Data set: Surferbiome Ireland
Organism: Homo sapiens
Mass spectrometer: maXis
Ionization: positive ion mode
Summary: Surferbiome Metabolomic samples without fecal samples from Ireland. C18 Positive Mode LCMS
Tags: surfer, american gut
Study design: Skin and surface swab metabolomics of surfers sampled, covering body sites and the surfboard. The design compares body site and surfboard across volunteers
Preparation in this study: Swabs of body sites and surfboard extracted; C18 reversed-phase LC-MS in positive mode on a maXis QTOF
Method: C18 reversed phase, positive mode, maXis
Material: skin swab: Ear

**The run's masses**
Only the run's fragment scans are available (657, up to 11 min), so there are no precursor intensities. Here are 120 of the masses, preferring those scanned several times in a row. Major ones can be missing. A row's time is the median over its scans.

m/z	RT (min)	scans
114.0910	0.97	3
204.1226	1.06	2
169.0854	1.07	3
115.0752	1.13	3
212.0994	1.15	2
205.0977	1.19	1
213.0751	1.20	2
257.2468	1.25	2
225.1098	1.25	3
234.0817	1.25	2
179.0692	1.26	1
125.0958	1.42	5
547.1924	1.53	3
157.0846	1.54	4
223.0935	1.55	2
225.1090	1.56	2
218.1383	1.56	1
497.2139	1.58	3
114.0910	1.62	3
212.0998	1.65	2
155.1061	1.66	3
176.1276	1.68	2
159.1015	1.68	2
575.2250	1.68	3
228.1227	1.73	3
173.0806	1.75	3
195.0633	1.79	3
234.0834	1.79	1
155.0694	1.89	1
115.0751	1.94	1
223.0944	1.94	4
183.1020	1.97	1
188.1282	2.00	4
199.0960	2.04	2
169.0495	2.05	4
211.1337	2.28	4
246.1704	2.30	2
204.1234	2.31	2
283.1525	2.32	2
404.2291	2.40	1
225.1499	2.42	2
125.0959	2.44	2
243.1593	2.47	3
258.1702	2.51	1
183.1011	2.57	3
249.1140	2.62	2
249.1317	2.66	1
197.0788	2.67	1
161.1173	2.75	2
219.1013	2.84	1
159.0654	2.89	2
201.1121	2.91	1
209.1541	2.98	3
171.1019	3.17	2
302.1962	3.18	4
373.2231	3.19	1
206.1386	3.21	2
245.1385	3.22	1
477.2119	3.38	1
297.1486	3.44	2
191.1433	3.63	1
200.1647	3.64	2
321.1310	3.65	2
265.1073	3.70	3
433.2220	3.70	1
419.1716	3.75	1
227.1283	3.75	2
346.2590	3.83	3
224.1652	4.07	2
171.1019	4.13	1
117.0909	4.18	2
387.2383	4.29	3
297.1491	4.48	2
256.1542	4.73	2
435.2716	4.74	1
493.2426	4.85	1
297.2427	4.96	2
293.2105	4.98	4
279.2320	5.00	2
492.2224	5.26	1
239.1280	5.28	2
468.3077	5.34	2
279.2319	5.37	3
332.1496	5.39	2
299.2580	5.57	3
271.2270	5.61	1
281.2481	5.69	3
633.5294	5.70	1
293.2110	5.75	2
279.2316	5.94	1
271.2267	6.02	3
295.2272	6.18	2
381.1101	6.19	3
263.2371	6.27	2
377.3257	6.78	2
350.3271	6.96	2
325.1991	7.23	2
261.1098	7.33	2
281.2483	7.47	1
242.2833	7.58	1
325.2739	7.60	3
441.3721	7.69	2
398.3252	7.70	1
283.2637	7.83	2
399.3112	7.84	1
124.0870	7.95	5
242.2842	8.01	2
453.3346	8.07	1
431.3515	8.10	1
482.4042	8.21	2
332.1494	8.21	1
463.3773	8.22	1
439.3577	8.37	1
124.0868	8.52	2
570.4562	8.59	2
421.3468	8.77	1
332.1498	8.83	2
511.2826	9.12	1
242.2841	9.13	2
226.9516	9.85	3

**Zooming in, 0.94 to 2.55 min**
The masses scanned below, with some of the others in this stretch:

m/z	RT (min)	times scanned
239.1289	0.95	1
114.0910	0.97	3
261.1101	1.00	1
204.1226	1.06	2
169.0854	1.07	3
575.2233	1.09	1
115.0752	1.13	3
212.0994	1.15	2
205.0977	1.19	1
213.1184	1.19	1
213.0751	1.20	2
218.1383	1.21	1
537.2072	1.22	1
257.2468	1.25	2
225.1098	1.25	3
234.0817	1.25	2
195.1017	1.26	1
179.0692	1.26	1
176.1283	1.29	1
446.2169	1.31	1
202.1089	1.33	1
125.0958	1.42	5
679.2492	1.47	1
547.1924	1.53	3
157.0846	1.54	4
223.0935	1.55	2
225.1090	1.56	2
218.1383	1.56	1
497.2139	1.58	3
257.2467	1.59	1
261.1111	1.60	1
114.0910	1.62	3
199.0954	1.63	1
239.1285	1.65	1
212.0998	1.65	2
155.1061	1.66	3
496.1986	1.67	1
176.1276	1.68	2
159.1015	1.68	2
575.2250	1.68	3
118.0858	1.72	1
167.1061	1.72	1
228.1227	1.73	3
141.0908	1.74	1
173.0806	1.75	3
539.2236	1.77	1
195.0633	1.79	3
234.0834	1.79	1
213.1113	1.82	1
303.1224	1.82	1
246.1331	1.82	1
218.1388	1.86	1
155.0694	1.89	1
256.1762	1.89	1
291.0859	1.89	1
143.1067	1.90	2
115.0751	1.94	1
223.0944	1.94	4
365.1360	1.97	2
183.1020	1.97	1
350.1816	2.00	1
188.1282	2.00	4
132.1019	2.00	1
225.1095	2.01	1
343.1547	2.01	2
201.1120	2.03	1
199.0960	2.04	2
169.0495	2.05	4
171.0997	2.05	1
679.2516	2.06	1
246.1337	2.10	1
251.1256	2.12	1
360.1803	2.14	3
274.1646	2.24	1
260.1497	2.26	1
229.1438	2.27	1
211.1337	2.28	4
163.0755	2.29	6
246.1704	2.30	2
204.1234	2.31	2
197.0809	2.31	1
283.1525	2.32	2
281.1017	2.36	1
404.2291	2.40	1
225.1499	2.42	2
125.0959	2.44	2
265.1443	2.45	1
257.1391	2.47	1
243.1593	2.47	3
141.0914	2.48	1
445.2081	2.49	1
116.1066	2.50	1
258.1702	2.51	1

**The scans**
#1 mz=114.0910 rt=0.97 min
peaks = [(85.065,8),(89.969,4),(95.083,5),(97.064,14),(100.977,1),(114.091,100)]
Ion formula C6H12NO+; adduct and structure open. (p = 0.94).
Peak assignments:
- 114.091 precursor
- 97.064 C6H9O+ loss of NH3
- 85.065 C5H9O+ loss of CH3N

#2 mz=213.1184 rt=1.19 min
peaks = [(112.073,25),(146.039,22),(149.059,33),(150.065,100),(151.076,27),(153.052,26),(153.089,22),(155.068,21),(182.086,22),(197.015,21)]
Unknown.

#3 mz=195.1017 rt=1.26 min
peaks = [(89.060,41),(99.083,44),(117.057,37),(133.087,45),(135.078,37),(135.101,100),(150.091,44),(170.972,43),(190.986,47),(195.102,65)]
Tentative composition C11H15O3+. Much of the strong signal is not assigned to this ion.

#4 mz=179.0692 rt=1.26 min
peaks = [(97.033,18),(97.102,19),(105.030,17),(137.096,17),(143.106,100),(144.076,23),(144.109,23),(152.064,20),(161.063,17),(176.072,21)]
No annotation.

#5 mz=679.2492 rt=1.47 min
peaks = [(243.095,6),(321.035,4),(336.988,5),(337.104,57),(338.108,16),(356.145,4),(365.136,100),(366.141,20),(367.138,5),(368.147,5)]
Ion C27H43N4O14S+; neutral C27H42N4O14S, RDBE 9; structure open.

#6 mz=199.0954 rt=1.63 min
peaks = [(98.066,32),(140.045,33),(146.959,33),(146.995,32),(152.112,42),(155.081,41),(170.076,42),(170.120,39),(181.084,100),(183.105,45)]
Mass differences fit H2O to 181.084. Fragments with one fitting formula: 140.045 C5H6N3O2+.

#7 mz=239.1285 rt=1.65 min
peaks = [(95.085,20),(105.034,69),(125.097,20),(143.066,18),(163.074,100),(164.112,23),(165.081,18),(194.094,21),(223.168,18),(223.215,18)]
Tentative composition C13H19O4+. Much of the strong signal is not assigned to this ion.

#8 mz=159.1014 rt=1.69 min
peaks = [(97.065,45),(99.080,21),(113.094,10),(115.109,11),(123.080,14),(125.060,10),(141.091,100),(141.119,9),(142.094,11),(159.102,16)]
Ion formula C8H15O3+; adduct and structure open. This scan alone may not settle the call. (p = 0.97).
Peak assignments:
- 159.102 precursor
- 141.091 C8H13O2+ loss of H2O
- 125.060 C7H9O2+
- 123.080 C8H11O+ loss of 2 H2O
- 99.080 C6H11O+ loss of C2H4O2
- 97.065 C6H9O+ loss of C2H6O2

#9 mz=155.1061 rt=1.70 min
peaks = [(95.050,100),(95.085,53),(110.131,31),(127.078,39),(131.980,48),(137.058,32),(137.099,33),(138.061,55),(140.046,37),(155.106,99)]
Tentative composition C9H15O2+.

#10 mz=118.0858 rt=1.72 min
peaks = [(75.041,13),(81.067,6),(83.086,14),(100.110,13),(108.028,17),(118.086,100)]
Ion formula C5H12NO2+; adduct and structure open. This scan alone may not settle the call.

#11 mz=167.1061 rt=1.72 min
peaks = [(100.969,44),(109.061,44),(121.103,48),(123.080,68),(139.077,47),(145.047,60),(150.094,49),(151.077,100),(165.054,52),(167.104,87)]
Not annotated.

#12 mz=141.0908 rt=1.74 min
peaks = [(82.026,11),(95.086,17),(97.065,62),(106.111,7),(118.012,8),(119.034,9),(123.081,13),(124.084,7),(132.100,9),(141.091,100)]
Ion formula C8H13O2+; adduct and structure open. (p = 0.98).
Peak assignments:
- 141.091 precursor
- 123.081 C8H11O+ loss of H2O
- 97.065 C6H9O+ loss of C2H4O
- 95.086 C7H11+ loss of CH2O2

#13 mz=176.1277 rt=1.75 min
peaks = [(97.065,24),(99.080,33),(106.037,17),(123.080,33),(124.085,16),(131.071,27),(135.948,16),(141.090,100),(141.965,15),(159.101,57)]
Ion formula C8H18NO3+; adduct and structure open.

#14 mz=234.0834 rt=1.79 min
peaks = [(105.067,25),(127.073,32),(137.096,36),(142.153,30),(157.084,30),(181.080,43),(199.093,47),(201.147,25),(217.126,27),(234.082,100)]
Not annotated.

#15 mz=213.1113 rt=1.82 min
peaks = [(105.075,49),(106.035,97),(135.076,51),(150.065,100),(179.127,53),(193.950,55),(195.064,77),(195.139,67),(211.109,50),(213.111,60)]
Tentative composition C11H17O4+. This scan alone may not settle the call. Much of the strong signal is not assigned to this ion.

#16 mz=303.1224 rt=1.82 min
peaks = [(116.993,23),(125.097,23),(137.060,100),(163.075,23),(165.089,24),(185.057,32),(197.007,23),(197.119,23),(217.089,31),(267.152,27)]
Tentative composition C17H19O5+. This scan alone may not settle the call. Much of the strong signal is not assigned to this ion.

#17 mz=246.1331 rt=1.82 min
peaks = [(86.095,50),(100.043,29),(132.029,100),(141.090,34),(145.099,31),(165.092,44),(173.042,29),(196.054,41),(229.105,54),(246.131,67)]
Mass differences fit NH3 to 229.105.

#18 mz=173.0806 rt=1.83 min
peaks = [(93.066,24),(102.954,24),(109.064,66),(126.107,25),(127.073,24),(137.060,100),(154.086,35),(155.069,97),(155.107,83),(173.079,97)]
Ion formula C8H13O4+; adduct and structure open.

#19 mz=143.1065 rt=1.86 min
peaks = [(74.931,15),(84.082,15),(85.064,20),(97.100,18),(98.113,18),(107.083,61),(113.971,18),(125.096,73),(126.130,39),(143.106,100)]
Mass differences fit H2O to 125.096, CH2O2 to 97.100.

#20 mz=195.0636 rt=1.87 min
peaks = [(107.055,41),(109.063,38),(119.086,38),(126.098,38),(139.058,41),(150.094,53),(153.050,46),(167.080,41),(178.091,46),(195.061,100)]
Mass differences fit C3H2O3 to 109.063.

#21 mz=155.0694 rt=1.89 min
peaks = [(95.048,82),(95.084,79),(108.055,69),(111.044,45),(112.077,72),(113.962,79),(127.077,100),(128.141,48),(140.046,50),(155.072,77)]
Mass differences fit C2H4O2 to 95.048.

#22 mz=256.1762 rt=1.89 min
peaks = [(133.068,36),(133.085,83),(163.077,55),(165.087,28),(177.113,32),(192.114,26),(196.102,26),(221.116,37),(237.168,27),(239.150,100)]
Mass differences fit NH3 to 239.150.

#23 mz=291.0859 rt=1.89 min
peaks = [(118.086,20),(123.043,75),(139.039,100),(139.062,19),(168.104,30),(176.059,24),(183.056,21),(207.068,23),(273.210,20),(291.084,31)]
Tentative composition C15H15O6+. Much of the strong signal is not assigned to this ion.

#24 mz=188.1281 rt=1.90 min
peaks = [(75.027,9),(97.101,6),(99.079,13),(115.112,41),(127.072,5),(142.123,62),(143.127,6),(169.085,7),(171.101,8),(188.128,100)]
Ion C9H18NO3+, likely [M+H]+ of C9H17NO3; structure open. This scan alone may not settle the call. (p = 0.86).
Peak assignments:
- 188.128 precursor
- 171.101 C9H15O3+ loss of NH3
- 142.123 C8H16NO+ loss of CH2O2
- 115.112 C7H15O+ loss of C2H3NO2
- 97.101 C7H13+ loss of C2H5NO3

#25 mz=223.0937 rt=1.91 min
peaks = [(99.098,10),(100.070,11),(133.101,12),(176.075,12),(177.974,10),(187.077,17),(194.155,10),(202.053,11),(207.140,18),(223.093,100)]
Tentative composition C10H16NaO4+. This scan alone may not settle the call.

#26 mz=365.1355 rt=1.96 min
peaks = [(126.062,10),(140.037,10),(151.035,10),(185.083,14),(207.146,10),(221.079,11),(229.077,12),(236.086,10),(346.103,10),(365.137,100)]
Tentative composition C20H22NaO5+. This ion alone may not settle the call.

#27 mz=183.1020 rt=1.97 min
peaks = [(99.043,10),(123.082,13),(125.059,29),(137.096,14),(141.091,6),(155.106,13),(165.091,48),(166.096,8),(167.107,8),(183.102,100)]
Ion C10H15O3+, likely [M+H]+ of C10H14O3; structure open. (p = 0.93).
Peak assignments:
- 183.102 precursor
- 165.091 C10H13O2+ loss of H2O
- 155.106 C9H15O2+ loss of CO
- 141.091 C8H13O2+ loss of C2H2O
- 137.096 C9H13O+ loss of CH2O2
- 125.059 C7H9O2+ loss of C3H6O

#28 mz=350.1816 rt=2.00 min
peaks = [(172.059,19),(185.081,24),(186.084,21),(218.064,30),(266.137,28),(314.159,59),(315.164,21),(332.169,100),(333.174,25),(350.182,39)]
Tentative composition C15H28NO8+. (p = 0.54).
Peak assignments:
- 332.169 C15H26NO7+ loss of H2O
- 314.159 C15H24NO6+ loss of 2 H2O
- 185.081 C9H13O4+

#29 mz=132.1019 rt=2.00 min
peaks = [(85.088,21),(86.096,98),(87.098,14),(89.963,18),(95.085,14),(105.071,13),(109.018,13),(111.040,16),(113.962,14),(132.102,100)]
Ion C6H14NO2+, likely [M+H]+ of C6H13NO2; structure open.

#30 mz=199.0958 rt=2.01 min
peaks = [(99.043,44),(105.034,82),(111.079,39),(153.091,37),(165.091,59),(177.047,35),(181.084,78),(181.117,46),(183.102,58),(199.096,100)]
Tentative composition C10H15O4+.

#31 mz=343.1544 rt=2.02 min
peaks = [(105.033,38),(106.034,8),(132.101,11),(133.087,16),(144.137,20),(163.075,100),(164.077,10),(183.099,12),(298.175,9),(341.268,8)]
[M+H]+ of C20H22O5; probably Di(propylene glycol) dibenzoate, CC(COCC(C)OC(=O)c1ccccc1)OC(=O)c1ccccc1 or a near isomer. (p = 0.74). Class: Benzene and substituted derivatives.
Structure candidates for C20H22O5 [M+H]+, most likely first:
- Di(propylene glycol) dibenzoate, CC(COCC(C)OC(=O)c1ccccc1)OC(=O)c1ccccc1 (43%)
- 2-(2-benzoyloxypropoxy)propyl benzoate, CC(COC(=O)c1ccccc1)OCC(C)OC(=O)c1ccccc1 (6%)
- 3-(3-benzoyloxypropoxy)propyl benzoate, O=C(OCCCOCCCOC(=O)c1ccccc1)c1ccccc1 (5%)
- not listed (46%)
Peak assignments:
- 163.075 C10H11O2+
- 105.033 C7H5O+

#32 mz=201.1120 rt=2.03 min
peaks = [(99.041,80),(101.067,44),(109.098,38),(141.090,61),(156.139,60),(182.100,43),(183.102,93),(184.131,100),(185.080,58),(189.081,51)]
Tentative composition C10H17O4+. Much of the strong signal is not assigned to this ion.

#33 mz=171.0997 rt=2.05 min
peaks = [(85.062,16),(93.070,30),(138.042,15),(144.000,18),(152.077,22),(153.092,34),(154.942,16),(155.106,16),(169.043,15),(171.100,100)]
Fragments with one fitting formula: 93.070 C7H9+.

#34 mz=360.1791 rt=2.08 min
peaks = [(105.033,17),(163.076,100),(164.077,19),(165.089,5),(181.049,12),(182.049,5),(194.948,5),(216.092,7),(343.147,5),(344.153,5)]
Ion formula C20H26NO5+; adduct and structure open. This scan alone may not settle the call. (p = 0.94).
Peak assignments:
- 181.049 C9H9O4+
- 163.076 C10H11O2+
- 105.033 C7H5O+

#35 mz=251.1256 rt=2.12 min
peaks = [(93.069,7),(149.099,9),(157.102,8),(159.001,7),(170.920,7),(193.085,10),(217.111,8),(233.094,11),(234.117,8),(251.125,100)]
Tentative composition C12H20NaO4+. This scan alone may not settle the call.

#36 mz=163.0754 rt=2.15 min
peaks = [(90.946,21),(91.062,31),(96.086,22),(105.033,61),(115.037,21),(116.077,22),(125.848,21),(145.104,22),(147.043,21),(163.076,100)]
Ion C10H11O2+, likely [M+H]+ of C10H10O2; structure open.

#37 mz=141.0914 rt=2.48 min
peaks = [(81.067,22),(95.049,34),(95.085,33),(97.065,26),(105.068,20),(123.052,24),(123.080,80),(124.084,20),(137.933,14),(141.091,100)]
Ion formula C8H13O2+; adduct and structure open. May be an in-source fragment. (p = 1.00).
Peak assignments:
- 141.091 precursor
- 123.080 C8H11O+ loss of H2O
- 97.065 C6H9O+ loss of C2H4O
- 95.085 C7H11+ loss of CH2O2
- 95.049 C6H7O+ loss of C2H6O

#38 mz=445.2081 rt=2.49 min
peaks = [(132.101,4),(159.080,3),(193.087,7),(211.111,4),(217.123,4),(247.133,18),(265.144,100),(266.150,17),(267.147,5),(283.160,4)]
C21H32O10, [M+H]+: CC(C=CC1(O)C2(C)COC1(C)CC(OC1OC(CO)C(O)C(O)C1O)C2)=CC(=O)O or an isomer (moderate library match). (Lipids and lipid-like molecules > Prenol lipids).
Peak assignments:
- 265.144 C15H21O4+
- 247.133 C15H19O3+
- 217.123 C14H17O2+
- 211.111 C15H15O+

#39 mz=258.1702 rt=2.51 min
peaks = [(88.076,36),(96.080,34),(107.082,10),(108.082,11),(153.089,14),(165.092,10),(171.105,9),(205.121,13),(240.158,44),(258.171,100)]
Ion C13H24NO4+, likely [M+H]+ of C13H23NO4; structure open.

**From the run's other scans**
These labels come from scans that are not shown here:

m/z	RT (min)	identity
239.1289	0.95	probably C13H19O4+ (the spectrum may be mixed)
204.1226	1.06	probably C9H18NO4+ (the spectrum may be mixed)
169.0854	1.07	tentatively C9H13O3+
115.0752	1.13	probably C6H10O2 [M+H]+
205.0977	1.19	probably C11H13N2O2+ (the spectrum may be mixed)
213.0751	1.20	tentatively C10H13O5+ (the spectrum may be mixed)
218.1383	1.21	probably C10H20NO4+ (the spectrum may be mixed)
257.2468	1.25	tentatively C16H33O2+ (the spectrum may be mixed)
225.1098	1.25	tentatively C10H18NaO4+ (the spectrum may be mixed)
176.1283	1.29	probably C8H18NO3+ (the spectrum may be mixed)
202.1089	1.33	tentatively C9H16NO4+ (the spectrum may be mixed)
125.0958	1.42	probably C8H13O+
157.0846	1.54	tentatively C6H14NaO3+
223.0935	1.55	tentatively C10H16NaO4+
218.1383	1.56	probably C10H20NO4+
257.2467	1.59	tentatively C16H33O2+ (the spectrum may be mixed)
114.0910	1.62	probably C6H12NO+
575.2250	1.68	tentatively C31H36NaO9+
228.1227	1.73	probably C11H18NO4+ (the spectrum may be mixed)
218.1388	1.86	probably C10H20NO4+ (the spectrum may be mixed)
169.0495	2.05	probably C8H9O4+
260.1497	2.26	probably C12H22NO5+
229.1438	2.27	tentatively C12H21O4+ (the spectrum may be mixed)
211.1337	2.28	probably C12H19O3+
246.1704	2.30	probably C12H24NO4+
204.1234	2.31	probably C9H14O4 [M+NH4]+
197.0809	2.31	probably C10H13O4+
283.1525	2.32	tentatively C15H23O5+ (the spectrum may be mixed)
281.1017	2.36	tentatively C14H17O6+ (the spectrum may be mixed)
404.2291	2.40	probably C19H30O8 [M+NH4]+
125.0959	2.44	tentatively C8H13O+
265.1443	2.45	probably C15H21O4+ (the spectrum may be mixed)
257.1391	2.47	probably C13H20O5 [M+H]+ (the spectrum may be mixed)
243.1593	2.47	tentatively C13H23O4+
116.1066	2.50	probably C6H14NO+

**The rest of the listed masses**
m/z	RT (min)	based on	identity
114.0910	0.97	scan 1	C6H12NO+
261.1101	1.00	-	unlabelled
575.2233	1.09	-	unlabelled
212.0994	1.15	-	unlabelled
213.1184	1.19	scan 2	unlabelled
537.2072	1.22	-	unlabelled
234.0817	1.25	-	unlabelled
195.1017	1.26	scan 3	tentatively C11H15O3+ (the spectrum may be mixed)
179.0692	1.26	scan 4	unlabelled
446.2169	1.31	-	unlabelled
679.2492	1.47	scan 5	C27H43N4O14S+
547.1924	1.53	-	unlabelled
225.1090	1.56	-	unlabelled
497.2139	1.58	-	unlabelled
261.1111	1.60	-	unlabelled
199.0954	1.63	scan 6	unlabelled
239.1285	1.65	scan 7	tentatively C13H19O4+ (the spectrum may be mixed)
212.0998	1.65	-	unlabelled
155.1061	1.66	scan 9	tentatively C9H15O2+
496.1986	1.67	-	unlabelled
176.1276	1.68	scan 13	probably C8H18NO3+
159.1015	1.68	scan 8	probably C8H15O3+
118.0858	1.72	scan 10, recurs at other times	probably C5H12NO2+ (perhaps background, or a peak's tail)
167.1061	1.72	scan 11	unlabelled
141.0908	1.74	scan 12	C8H13O2+
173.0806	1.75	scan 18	probably C8H13O4+
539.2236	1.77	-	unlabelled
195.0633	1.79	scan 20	unlabelled
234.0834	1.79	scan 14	unlabelled
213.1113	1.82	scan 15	tentatively C11H17O4+ (the spectrum may be mixed)
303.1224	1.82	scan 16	tentatively C17H19O5+ (the spectrum may be mixed)
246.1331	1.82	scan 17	unlabelled
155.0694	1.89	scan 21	unlabelled
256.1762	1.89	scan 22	unlabelled
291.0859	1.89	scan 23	tentatively C15H15O6+ (the spectrum may be mixed)
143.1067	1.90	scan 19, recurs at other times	unlabelled (perhaps background, or a peak's tail)
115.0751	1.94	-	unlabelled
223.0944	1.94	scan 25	tentatively C10H16NaO4+
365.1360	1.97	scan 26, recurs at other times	tentatively C20H22NaO5+ (perhaps background, or a peak's tail)
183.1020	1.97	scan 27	probably C10H14O3 [M+H]+
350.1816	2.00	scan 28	tentatively C15H28NO8+
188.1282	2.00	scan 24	probably C9H17NO3 [M+H]+
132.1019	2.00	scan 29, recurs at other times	probably C6H13NO2 [M+H]+ (perhaps background, or a peak's tail)
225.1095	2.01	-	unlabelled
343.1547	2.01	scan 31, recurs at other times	likely Di(propylene glycol) dibenzoate or an isomer, C20H22O5 [M+H]+, usually a lab contaminant (perhaps background, or a peak's tail)
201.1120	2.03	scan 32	tentatively C10H17O4+ (the spectrum may be mixed)
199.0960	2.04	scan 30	tentatively C10H15O4+
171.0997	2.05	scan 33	unlabelled
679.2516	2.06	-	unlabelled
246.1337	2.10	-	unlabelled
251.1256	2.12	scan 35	tentatively C12H20NaO4+
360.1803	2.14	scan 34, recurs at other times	probably C20H26NO5+ (perhaps background, or a peak's tail)
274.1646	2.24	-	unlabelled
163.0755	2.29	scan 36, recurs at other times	probably C10H10O2 [M+H]+ (perhaps background, or a peak's tail)
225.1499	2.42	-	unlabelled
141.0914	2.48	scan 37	C8H13O2+
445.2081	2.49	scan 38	tentatively CC(C=CC1(O)C2(C)COC1(C)CC(OC1OC(CO)C(O)C(O)C1O)C2)=CC(=O)O or an isomer, C21H32O10 [M+H]+
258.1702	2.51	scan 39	probably C13H23NO4 [M+H]+